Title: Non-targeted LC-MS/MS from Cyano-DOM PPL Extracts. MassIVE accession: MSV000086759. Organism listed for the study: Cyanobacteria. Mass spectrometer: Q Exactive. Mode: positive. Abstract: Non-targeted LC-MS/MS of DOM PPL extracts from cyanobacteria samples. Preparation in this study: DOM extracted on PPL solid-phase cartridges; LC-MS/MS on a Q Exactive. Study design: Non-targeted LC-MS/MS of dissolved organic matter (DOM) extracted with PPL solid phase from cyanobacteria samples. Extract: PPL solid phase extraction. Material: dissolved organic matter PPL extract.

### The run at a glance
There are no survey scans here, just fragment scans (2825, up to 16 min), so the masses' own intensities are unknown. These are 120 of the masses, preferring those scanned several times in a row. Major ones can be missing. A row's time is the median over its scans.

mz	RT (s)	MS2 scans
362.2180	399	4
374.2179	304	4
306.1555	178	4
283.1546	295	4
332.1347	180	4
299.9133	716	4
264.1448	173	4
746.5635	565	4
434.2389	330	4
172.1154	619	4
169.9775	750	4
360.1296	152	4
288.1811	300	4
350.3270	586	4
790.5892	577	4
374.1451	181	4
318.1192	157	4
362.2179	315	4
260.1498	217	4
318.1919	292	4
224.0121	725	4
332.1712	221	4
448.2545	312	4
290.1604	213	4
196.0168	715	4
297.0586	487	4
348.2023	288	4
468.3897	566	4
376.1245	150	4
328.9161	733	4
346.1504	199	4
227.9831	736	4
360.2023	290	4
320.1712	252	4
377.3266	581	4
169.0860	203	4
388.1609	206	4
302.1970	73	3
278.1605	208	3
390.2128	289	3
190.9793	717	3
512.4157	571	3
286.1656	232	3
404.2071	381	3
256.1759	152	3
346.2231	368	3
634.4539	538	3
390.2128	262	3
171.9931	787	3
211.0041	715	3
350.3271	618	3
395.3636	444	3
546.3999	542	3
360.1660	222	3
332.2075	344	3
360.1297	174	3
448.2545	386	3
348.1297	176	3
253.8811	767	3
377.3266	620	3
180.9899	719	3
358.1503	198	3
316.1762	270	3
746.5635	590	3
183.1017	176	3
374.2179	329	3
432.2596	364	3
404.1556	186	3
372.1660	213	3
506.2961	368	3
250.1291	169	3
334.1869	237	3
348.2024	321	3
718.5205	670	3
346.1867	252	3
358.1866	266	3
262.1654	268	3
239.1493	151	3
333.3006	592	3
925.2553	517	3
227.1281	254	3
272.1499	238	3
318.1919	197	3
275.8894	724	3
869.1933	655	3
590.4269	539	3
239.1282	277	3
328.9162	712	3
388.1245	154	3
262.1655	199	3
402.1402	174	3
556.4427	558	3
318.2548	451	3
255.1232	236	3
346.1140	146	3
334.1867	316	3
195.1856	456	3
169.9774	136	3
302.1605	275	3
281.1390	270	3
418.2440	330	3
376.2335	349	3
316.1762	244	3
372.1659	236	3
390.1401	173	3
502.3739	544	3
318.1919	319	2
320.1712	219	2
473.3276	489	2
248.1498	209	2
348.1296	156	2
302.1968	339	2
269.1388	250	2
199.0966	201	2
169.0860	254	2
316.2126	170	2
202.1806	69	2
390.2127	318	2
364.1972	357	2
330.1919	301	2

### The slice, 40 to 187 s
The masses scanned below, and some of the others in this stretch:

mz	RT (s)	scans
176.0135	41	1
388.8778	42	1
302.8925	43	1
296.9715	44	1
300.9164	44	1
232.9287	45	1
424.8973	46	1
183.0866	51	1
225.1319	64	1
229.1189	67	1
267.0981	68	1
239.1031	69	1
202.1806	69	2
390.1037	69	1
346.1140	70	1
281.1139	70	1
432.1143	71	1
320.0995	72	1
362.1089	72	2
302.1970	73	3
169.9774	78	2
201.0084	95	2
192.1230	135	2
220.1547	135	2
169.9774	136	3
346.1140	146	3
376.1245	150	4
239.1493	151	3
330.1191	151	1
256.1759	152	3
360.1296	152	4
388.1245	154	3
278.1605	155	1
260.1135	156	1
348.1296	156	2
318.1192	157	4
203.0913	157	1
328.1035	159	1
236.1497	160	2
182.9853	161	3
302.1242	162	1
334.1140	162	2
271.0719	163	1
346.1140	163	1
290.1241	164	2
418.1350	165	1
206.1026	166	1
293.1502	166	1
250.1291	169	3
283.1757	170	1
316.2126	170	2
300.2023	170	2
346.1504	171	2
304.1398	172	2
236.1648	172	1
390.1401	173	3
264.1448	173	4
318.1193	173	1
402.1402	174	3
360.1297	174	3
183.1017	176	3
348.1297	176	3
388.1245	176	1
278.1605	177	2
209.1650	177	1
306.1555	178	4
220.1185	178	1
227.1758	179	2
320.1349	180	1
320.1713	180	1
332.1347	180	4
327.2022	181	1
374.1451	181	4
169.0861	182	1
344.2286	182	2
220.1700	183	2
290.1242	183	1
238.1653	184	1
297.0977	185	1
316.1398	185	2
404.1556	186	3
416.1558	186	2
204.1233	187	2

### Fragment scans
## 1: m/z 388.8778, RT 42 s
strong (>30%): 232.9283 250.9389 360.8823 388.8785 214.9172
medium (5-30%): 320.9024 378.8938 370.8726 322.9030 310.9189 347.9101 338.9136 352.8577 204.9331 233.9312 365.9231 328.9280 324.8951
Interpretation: Likely inorganic or metal-containing ion.

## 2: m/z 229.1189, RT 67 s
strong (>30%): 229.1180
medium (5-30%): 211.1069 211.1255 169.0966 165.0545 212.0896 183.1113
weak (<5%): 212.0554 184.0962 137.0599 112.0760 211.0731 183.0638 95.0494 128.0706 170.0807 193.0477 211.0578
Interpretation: The ion is C10H17N2O4+.
Annotated peaks:
95.0494 C6H7O+ (loss of C4H10N2O3)
112.0760 C6H10NO+ (loss of C4H7NO3)
128.0706 C6H10NO2+ (loss of C4H7NO2)
137.0599 C8H9O2+ (loss of C2H8N2O2)
165.0545 C9H9O3+
169.0966 C8H13N2O2+ (loss of C2H4O2)
170.0807 C8H12NO3+ (loss of C2H5NO)
184.0962 C9H14NO3+ (loss of CH3NO)
211.1069 C10H15N2O3+ (loss of H2O)
229.1180 precursor

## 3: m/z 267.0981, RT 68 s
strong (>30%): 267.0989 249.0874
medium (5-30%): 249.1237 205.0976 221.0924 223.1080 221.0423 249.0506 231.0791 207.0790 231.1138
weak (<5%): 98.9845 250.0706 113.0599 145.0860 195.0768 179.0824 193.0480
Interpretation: The ion is C12H15N2O5+.
Annotated peaks:
113.0599 C6H9O2+ (loss of C6H6N2O3)
179.0824 C9H11N2O2+ (loss of C3H4O3)
195.0768 C9H11N2O3+ (loss of C3H4O2)
205.0976 C11H13N2O2+ (loss of CH2O3)
221.0924 C11H13N2O3+ (loss of CH2O2)
223.1080 C11H15N2O3+ (loss of CO2)
249.0874 C12H13N2O4+ (loss of H2O)
250.0706 C12H12NO5+ (loss of NH3)
267.0989 precursor

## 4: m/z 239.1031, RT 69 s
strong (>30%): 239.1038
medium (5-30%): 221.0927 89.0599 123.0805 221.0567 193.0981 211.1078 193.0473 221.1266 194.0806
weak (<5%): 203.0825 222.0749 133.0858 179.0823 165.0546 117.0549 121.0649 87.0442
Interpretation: Likely formula C11H14N2O4 ([M+H]+, ion C11H15N2O4+).
Annotated peaks:
87.0442 C4H7O2+ (loss of C7H8N2O2)
89.0599 C4H9O2+ (loss of C7H6N2O2)
117.0549 C5H9O3+ (loss of C6H6N2O)
121.0649 C8H9O+ (loss of C3H6N2O3)
123.0805 C8H11O+ (loss of C3H4N2O3)
165.0546 C9H9O3+ (loss of C2H6N2O)
179.0823 C9H11N2O2+ (loss of C2H4O2)
193.0981 C10H13N2O2+ (loss of CH2O2)
194.0806 C10H12NO3+ (loss of CH3NO)
203.0825 C11H11N2O2+ (loss of 2 H2O)
211.1078 C10H15N2O3+ (loss of CO)
221.0927 C11H13N2O3+ (loss of H2O)
239.1038 precursor

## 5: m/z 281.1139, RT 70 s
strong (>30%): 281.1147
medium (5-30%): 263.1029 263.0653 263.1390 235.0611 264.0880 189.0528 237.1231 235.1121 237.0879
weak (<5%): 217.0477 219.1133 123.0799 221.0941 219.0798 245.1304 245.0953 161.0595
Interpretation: The ion is C13H17N2O5+.
Annotated peaks:
123.0799 C8H11O+ (loss of C5H6N2O4)
161.0595 C10H9O2+ (loss of C3H8N2O3)
219.1133 C12H15N2O2+ (loss of CH2O3)
235.0611 C12H11O5+ (loss of CH6N2)
237.0879 C11H13N2O4+ (loss of C2H4O)
237.1231 C12H17N2O3+ (loss of CO2)
263.1029 C13H15N2O4+ (loss of H2O)
264.0880 C13H14NO5+ (loss of NH3)
281.1147 precursor

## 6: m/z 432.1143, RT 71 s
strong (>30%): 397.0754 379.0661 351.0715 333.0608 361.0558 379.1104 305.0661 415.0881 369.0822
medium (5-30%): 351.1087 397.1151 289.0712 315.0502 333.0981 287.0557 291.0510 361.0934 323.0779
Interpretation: The ion is C17H22NO12+.
Annotated peaks:
287.0557 C15H11O6+
289.0712 C15H13O6+
291.0510 C14H11O7+
305.0661 C15H13O7+
315.0502 C16H11O7+
323.0779 C15H15O8+ (loss of C2H7NO4)
333.0608 C16H13O8+
351.0715 C16H15O9+
361.0558 C17H13O9+
369.0822 C16H17O10+ (loss of CH5NO2)
379.0661 C17H15O10+ (loss of 2 H2O + NH3)
379.1104 C14H21NO11+•
397.0754 C17H17O11+ (loss of H2O + NH3)
415.0881 C17H19O12+ (loss of NH3)

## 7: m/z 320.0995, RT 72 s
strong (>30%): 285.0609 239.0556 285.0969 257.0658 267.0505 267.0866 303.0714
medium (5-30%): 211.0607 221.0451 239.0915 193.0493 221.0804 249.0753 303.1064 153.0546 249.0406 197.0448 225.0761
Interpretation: Likely formula C12H14O9 ([M+NH4]+, ion C12H18NO9+).
Annotated peaks:
153.0546 C8H9O3+ (loss of C4H9NO6)
193.0493 C10H9O4+
197.0448 C9H9O5+ (loss of C3H9NO4)
211.0607 C10H11O5+ (loss of C2H7NO4)
221.0451 C11H9O5+
225.0761 C11H13O5+ (loss of CH5NO4)
239.0556 C11H11O6+
249.0406 C12H9O6+
257.0658 C11H13O7+ (loss of CH5NO2)
267.0505 C12H11O7+ (loss of 2 H2O + NH3)
285.0609 C12H13O8+ (loss of H2O + NH3)
303.0714 C12H15O9+ (loss of NH3)

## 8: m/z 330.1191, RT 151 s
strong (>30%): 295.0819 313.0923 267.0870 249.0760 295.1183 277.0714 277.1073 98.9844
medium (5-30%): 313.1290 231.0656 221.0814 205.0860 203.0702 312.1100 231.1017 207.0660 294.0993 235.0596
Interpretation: Likely formula C14H16O8 ([M+NH4]+, ion C14H20NO8+).
Annotated peaks:
203.0702 C12H11O3+
205.0860 C12H13O3+ (loss of C2H7NO5)
207.0660 C11H11O4+ (loss of C3H9NO4)
221.0814 C12H13O4+ (loss of C2H7NO4)
231.0656 C13H11O4+
235.0596 C12H11O5+
249.0760 C13H13O5+
267.0870 C13H15O6+ (loss of CH5NO2)
277.0714 C14H13O6+ (loss of 2 H2O + NH3)
295.0819 C14H15O7+ (loss of H2O + NH3)
313.0923 C14H17O8+ (loss of NH3)

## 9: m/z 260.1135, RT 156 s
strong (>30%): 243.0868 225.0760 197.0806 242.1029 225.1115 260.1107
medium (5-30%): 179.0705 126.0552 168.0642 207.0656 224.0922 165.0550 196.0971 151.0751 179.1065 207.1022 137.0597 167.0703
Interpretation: The ion is C11H18NO6+.
Annotated peaks:
137.0597 C8H9O2+ (loss of C3H9NO4)
151.0751 C9H11O2+ (loss of C2H7NO4)
165.0550 C9H9O3+
167.0703 C9H11O3+ (loss of C2H7NO3)
179.0705 C10H11O3+
196.0971 C10H14NO3+ (loss of CH2O2 + H2O)
197.0806 C10H13O4+ (loss of CH5NO2)
207.0656 C11H11O4+ (loss of 2 H2O + NH3)
224.0922 C11H14NO4+ (loss of 2 H2O)
225.0760 C11H13O5+ (loss of H2O + NH3)
242.1029 C11H16NO5+ (loss of H2O)
243.0868 C11H15O6+ (loss of NH3)
260.1107 precursor

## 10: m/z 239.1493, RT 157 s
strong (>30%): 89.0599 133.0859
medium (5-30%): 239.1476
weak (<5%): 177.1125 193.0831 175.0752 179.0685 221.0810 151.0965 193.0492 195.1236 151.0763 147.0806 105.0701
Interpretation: Likely pentaethylene glycol, OCCOCCOCCOCCOCCO (C10H22O6, [M+H]+). Class: Organooxygen compounds.
Annotated peaks:
89.0599 C4H9O2+ from *CCOCCO
133.0859 C6H13O3+ from *CCOCCOCCO
177.1125 C8H17O4+ from *CCOCCOCCOCCO
239.1476 precursor
Chance of each structure for C10H22O6 [M+H]+:
0.81 pentaethylene glycol, OCCOCCOCCOCCOCCO
0.19 not listed

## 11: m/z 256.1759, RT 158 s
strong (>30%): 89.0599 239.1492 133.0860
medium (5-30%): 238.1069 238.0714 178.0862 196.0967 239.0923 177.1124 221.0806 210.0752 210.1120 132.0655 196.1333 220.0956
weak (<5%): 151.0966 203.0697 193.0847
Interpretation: Appears at about the same time as scan 10, and together they fit one molecule, C10H22O6, as [M+H]+ there and [M+NH4]+ here. That would make the ion C10H26NO6+.
Annotated peaks:
89.0599 C4H9O2+
133.0860 C6H13O3+
151.0966 C6H15O4+ (loss of C4H11NO2)
177.1124 C8H17O4+
239.1492 C10H23O6+ (loss of NH3)

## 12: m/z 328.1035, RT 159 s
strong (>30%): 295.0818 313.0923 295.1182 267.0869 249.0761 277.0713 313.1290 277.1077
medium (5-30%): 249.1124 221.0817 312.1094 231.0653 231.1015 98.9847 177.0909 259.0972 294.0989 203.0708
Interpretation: The ion is C14H18NO8+. Another ion of the same compound would help confirm this.

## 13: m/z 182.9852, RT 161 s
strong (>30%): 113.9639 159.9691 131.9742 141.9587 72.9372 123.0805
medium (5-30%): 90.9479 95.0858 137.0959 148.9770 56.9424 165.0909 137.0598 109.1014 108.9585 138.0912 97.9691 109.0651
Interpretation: Likely inorganic or metal-containing ion. This scan alone may not settle the call.

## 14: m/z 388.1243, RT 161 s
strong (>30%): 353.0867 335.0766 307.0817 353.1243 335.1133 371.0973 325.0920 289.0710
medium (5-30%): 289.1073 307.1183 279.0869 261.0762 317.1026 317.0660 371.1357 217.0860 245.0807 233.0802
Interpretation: Likely formula C16H18O10 ([M+NH4]+, ion C16H22NO10+).
Annotated peaks:
217.0860 C13H13O3+ (loss of C3H9NO7)
233.0802 C13H13O4+ (loss of C3H9NO6)
245.0807 C14H13O4+
261.0762 C14H13O5+
279.0869 C14H15O6+ (loss of C2H7NO4)
289.0710 C15H13O6+
307.0817 C15H15O7+
317.0660 C16H13O7+
325.0920 C15H17O8+ (loss of CH5NO2)
335.0766 C16H15O8+ (loss of 2 H2O + NH3)
353.0867 C16H17O9+ (loss of H2O + NH3)
371.0973 C16H19O10+ (loss of NH3)

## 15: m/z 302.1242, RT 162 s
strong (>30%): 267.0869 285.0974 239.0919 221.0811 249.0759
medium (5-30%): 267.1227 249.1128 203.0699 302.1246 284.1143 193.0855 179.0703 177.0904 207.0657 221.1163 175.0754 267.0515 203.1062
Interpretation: Tentative composition C13H20NO7+.
Annotated peaks:
175.0754 C11H11O2+
177.0904 C11H13O2+ (loss of C2H7NO5)
179.0703 C10H11O3+ (loss of C3H9NO4)
193.0855 C11H13O3+ (loss of C2H7NO4)
203.0699 C12H11O3+
207.0657 C11H11O4+
221.0811 C12H13O4+
239.0919 C12H15O5+ (loss of CH5NO2)
249.0759 C13H13O5+ (loss of 2 H2O + NH3)
267.0869 C13H15O6+ (loss of H2O + NH3)
284.1143 C13H18NO6+ (loss of H2O)
285.0974 C13H17O7+ (loss of NH3)
302.1246 precursor

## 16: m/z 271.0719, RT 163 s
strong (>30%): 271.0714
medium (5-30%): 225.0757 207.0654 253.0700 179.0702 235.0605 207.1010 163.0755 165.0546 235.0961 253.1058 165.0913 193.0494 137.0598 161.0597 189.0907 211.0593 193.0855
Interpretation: Tentative composition C14H11N2O4+. Another ion of the same compound would help confirm this.

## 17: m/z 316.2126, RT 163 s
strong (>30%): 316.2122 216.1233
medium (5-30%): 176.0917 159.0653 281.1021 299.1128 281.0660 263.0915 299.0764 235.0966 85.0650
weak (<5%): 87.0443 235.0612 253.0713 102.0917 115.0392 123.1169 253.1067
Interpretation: Tentatively COC(=O)CCC(=O)OCCN1C(C)(C)CC(O)CC1(C)C (C16H29NO5, [M+H]+).
Annotated peaks:
85.0650 C5H9O+
87.0443 C4H7O2+
102.0917 C5H12NO+
115.0392 C5H7O3+
123.1169 C9H15+ (loss of C7H15NO5)
159.0653 C7H11O4+ (loss of C9H19NO)
176.0917 C7H14NO4+ (loss of C9H16O)
216.1233 C10H18NO4+ (loss of C6H12O)
316.2122 precursor
Chance of each structure for C16H29NO5 [M+H]+:
0.60 COC(=O)CCC(=O)OCCN1C(C)(C)CC(O)CC1(C)C
0.06 C=C(CC(=O)OC)OOCCN1C(C)(C)CC(O)CC1(C)C
0.03 COC(=O)CCC(=O)OCCN1C(C)(C)CCC(O)C1(C)C
0.31 not listed

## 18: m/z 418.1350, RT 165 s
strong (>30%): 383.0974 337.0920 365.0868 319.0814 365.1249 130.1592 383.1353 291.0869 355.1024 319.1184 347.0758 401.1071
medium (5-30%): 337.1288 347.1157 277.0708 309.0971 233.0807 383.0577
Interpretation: Tentative composition C17H24NO11+.
Annotated peaks:
233.0807 C13H13O4+ (loss of C4H11NO7)
277.0708 C14H13O6+
291.0869 C15H15O6+
309.0971 C15H17O7+ (loss of C2H7NO4)
319.0814 C16H15O7+
337.0920 C16H17O8+
347.0758 C17H15O8+
355.1024 C16H19O9+ (loss of CH5NO2)
365.0868 C17H17O9+ (loss of 2 H2O + NH3)
383.0974 C17H19O10+ (loss of H2O + NH3)
401.1071 C17H21O11+ (loss of NH3)

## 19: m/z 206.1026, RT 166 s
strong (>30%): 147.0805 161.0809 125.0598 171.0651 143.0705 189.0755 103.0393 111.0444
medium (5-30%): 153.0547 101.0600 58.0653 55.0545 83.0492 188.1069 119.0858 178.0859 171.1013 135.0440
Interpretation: Likely formula C8H12O5 ([M+NH4]+, ion C8H16NO5+).
Annotated peaks:
55.0545 C4H7+ (loss of C4H9NO5)
83.0492 C5H7O+ (loss of C3H9NO4)
101.0600 C5H9O2+ (loss of C3H7NO3)
103.0393 C4H7O3+ (loss of C4H9NO2)
111.0444 C6H7O2+
125.0598 C7H9O2+
135.0440 C8H7O2+
143.0705 C7H11O3+ (loss of CH5NO2)
153.0547 C8H9O3+ (loss of 2 H2O + NH3)
161.0809 C7H13O4+ (loss of CH3NO)
171.0651 C8H11O4+ (loss of H2O + NH3)
189.0755 C8H13O5+ (loss of NH3)

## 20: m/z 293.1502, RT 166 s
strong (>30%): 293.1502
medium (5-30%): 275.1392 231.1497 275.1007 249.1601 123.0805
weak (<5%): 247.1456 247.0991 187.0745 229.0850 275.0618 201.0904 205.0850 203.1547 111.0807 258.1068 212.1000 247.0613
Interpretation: Tentative composition C15H21N2O4+.
Annotated peaks:
111.0807 C7H11O+ (loss of C8H10N2O3)
123.0805 C8H11O+ (loss of C7H10N2O3)
201.0904 C13H13O2+ (loss of C2H8N2O2)
203.1547 C13H19N2+ (loss of C2H2O4)
231.1497 C14H19N2O+ (loss of CH2O3)
249.1601 C14H21N2O2+ (loss of CO2)
275.1392 C15H19N2O3+ (loss of H2O)
293.1502 precursor

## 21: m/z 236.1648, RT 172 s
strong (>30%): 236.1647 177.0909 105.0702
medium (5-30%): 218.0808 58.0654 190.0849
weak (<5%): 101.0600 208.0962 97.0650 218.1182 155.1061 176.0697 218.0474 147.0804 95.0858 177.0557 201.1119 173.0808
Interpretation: The ion is C14H22NO2+.
Annotated peaks:
58.0654 C3H8N+ (loss of C11H14O2)
97.0650 C6H9O+ (loss of C8H13NO)
101.0600 C5H9O2+ (loss of C9H13N)
105.0702 C8H9+ (loss of C6H13NO2)
177.0909 C11H13O2+ (loss of C3H9N)
236.1647 precursor

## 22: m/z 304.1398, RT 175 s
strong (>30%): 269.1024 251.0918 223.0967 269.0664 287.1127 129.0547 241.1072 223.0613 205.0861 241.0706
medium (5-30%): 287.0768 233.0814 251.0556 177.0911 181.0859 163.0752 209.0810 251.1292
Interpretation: Likely formula C13H18O7 ([M+NH4]+, ion C13H22NO7+).
Annotated peaks:
129.0547 C6H9O3+ (loss of C7H13NO4)
163.0752 C10H11O2+
177.0911 C11H13O2+
181.0859 C10H13O3+ (loss of C3H9NO4)
205.0861 C12H13O3+
209.0810 C11H13O4+
223.0613 C11H11O5+
223.0967 C12H15O4+
233.0814 C13H13O4+
241.0706 C11H13O6+
241.1072 C12H17O5+ (loss of CH5NO2)
251.0918 C13H15O5+ (loss of 2 H2O + NH3)
269.1024 C13H17O6+ (loss of H2O + NH3)
287.1127 C13H19O7+ (loss of NH3)

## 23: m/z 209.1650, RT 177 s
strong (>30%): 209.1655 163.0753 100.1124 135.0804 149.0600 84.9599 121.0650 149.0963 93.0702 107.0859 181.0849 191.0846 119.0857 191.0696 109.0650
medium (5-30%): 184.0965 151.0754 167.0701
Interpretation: Tentative composition C12H21N2O+.
Annotated peaks:
93.0702 C7H9+ (loss of C5H12N2O)
100.1124 C6H14N+ (loss of C6H7NO)
107.0859 C8H11+ (loss of C4H10N2O)
109.0650 C7H9O+ (loss of C5H12N2)
119.0857 C9H11+ (loss of C3H10N2O)
121.0650 C8H9O+ (loss of C4H12N2)
135.0804 C9H11O+ (loss of C3H10N2)
149.0963 C10H13O+ (loss of C2H8N2)
209.1655 precursor

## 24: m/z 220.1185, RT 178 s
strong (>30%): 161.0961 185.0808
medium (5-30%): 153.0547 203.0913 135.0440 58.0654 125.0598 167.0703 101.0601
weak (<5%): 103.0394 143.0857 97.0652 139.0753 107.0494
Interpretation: Likely formula C9H14O5 ([M+NH4]+, ion C9H18NO5+).

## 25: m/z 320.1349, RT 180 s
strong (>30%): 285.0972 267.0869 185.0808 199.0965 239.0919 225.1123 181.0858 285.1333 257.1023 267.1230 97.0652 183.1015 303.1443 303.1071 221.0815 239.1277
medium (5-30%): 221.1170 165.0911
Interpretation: Likely formula C13H18O8 ([M+NH4]+, ion C13H22NO8+).
Annotated peaks:
97.0652 C6H9O+
165.0911 C10H13O2+ (loss of C3H9NO6)
181.0858 C10H13O3+ (loss of C3H9NO5)
183.1015 C10H15O3+ (loss of C3H7NO5)
185.0808 C9H13O4+ (loss of C4H9NO4)
199.0965 C10H15O4+ (loss of C3H7NO4)
221.0815 C12H13O4+
225.1123 C12H17O4+ (loss of CH5NO4)
239.0919 C12H15O5+
257.1023 C12H17O6+ (loss of CH5NO2)
267.0869 C13H15O6+ (loss of 2 H2O + NH3)
285.0972 C13H17O7+ (loss of H2O + NH3)
303.1071 C13H19O8+ (loss of NH3)

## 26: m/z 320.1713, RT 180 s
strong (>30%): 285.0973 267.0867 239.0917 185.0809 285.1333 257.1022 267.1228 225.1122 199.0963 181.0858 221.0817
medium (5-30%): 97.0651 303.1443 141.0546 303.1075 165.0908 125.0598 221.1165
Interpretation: Tentative composition C14H26NO7+.
Annotated peaks:
97.0651 C6H9O+
125.0598 C7H9O2+ (loss of C7H17NO5)
141.0546 C7H9O3+ (loss of C7H17NO4)
165.0908 C10H13O2+
185.0809 C9H13O4+ (loss of C5H13NO3)
199.0963 C10H15O4+ (loss of C4H11NO3)
221.0817 C12H13O4+
221.1165 C13H17O3+
225.1122 C12H17O4+
239.0917 C12H15O5+
257.1022 C12H17O6+
267.1228 C14H19O5+ (loss of 2 H2O + NH3)
285.1333 C14H21O6+ (loss of H2O + NH3)
303.1443 C14H23O7+ (loss of NH3)

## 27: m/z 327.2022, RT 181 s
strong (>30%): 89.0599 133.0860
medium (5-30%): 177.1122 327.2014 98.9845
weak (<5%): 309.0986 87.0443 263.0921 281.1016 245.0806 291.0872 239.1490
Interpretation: Tentatively heptaethylene glycol, OCCOCCOCCOCCOCCOCCOCCO or a related isomer (C14H30O8, [M+H]+).
Annotated peaks:
89.0599 C4H9O2+
133.0860 C6H13O3+ (loss of C8H18O5)
177.1122 C8H17O4+ (loss of C6H14O4)
327.2014 precursor
Chance of each structure for C14H30O8 [M+H]+:
0.14 heptaethylene glycol, OCCOCCOCCOCCOCCOCCOCCO
0.86 not listed

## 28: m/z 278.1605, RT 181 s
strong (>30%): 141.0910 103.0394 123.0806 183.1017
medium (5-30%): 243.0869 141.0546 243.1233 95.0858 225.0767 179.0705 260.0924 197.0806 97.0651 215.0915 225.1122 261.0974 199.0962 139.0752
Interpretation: Likely formula C12H20O6 ([M+NH4]+, ion C12H24NO6+).
Annotated peaks:
95.0858 C7H11+ (loss of C5H13NO6)
97.0651 C6H9O+ (loss of C6H15NO5)
103.0394 C4H7O3+ (loss of C8H17NO3)
123.0806 C8H11O+
139.0752 C8H11O2+
141.0546 C7H9O3+
141.0910 C8H13O2+ (loss of C4H11NO4)
179.0705 C10H11O3+
183.1017 C10H15O3+
197.0806 C10H13O4+
199.0962 C10H15O4+
215.0915 C10H15O5+
225.1122 C12H17O4+ (loss of 2 H2O + NH3)
243.1233 C12H19O5+ (loss of H2O + NH3)

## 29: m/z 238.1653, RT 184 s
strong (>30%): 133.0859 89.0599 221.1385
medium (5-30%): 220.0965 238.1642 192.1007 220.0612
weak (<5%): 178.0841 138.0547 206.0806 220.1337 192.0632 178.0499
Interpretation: Likely 15-Crown-5, C1COCCOCCOCCOCCO1 (C10H20O5, [M+NH4]+). Class: Organooxygen compounds.
Annotated peaks:
89.0599 C4H9O2+ (loss of C6H15NO3)
133.0859 C6H13O3+ (loss of C4H11NO2)
221.1385 C10H21O5+ (loss of NH3)
238.1642 precursor
Chance of each structure for C10H20O5 [M+NH4]+:
0.71 15-Crown-5, C1COCCOCCOCCOCCO1
0.29 not listed

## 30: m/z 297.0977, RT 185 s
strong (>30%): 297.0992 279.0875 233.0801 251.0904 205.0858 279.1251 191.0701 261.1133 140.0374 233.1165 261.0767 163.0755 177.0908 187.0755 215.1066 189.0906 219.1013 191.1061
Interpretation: Neutral losses: H2O to 279.0875, 2 H2O to 261.0767. Formula: undetermined. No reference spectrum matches.

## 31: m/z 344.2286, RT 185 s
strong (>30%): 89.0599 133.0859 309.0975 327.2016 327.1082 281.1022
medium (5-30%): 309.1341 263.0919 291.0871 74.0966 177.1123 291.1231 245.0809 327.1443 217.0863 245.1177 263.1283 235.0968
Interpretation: Comes out with scan 27, and together they fit one molecule, C14H30O8, as [M+H]+ there and [M+NH4]+ here. That would make the ion C14H34NO8+.

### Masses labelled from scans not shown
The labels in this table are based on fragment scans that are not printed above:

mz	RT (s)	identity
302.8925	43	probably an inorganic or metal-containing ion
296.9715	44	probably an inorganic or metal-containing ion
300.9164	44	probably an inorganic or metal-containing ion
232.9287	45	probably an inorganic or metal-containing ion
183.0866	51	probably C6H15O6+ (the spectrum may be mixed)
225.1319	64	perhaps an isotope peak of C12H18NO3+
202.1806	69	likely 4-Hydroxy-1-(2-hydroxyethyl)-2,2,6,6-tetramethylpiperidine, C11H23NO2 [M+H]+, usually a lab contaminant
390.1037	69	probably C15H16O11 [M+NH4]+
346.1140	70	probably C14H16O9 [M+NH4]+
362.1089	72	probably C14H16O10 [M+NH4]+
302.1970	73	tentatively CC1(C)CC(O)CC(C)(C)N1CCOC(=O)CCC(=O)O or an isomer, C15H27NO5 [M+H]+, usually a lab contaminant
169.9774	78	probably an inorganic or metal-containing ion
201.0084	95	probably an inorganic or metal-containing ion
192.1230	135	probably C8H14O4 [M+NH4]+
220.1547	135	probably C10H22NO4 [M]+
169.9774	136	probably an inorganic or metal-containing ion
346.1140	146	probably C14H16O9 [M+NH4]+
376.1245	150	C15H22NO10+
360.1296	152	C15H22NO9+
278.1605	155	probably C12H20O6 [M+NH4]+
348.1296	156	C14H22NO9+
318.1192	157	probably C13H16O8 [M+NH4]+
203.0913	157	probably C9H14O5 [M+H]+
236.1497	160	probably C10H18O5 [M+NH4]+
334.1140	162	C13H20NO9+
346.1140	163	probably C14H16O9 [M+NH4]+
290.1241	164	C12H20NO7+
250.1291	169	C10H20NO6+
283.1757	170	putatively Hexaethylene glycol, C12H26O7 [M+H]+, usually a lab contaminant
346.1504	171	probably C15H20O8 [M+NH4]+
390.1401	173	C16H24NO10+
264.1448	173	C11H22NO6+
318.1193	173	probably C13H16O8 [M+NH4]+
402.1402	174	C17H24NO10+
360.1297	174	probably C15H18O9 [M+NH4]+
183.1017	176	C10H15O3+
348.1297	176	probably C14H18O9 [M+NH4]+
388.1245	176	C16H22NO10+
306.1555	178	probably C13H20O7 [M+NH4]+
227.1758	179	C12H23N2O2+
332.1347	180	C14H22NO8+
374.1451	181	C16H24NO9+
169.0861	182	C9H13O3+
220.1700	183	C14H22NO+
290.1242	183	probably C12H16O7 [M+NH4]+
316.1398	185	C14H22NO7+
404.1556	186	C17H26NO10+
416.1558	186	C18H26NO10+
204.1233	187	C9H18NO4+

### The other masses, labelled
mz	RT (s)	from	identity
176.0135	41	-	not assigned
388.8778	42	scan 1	probably an inorganic or metal-containing ion
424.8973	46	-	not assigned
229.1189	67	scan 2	C10H17N2O4+
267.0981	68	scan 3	C12H15N2O5+
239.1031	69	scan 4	probably C11H14N2O4 [M+H]+
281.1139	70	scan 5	C13H17N2O5+
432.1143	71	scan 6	C17H22NO12+
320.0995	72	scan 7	probably C12H14O9 [M+NH4]+
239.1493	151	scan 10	likely pentaethylene glycol, C10H22O6 [M+H]+, usually a lab contaminant
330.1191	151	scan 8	probably C14H16O8 [M+NH4]+
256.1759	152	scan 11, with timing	probably [M+NH4]+ of the molecule that gives 239.1493 (likely pentaethylene glycol), usually a lab contaminant
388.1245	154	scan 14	probably C16H18O10 [M+NH4]+
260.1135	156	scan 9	C11H18NO6+
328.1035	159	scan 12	probably C14H18NO8+
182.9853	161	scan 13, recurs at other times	probably an inorganic or metal-containing ion (perhaps background, or a peak's tail)
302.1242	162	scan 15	tentatively C13H20NO7+
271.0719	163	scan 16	tentatively C14H11N2O4+
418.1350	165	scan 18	tentatively C17H24NO11+
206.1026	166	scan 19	probably C8H12O5 [M+NH4]+
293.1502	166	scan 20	tentatively C15H21N2O4+
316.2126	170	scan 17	tentatively COC(=O)CCC(=O)OCCN1C(C)(C)CC(O)CC1(C)C, C16H29NO5 [M+H]+, usually a lab contaminant
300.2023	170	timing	probably [M+NH4]+ of the molecule that gives 283.1757 (putatively Hexaethylene glycol), usually a lab contaminant
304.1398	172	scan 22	probably C13H18O7 [M+NH4]+
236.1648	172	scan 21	C14H22NO2+
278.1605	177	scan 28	probably C12H20O6 [M+NH4]+
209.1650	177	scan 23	tentatively C12H21N2O+
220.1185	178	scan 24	probably C9H14O5 [M+NH4]+
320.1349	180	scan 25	probably C13H18O8 [M+NH4]+
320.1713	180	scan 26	tentatively C14H26NO7+
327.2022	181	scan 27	tentatively heptaethylene glycol or an isomer, C14H30O8 [M+H]+, usually a lab contaminant
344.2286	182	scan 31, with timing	probably [M+NH4]+ of the molecule that gives 327.2022 (tentatively heptaethylene glycol or an isomer), usually a lab contaminant
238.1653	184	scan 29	likely 15-Crown-5, C10H20O5 [M+NH4]+, usually a lab contaminant
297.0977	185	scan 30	not assigned

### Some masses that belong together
- At 151 s, 2 masses probably come from one molecule, likely pentaethylene glycol (C10H22O6), usually a lab contaminant: 239.1493 [M+H]+ and 256.1759 [M+NH4]+.
- At 170 s, 2 masses probably come from one molecule, putatively Hexaethylene glycol (C12H26O7), usually a lab contaminant: 283.1757 [M+H]+ and 300.2023 [M+NH4]+.
- At 181 s, 2 masses probably come from one molecule, tentatively heptaethylene glycol or an isomer (C14H30O8), usually a lab contaminant: 327.2022 [M+H]+ and 344.2286 [M+NH4]+.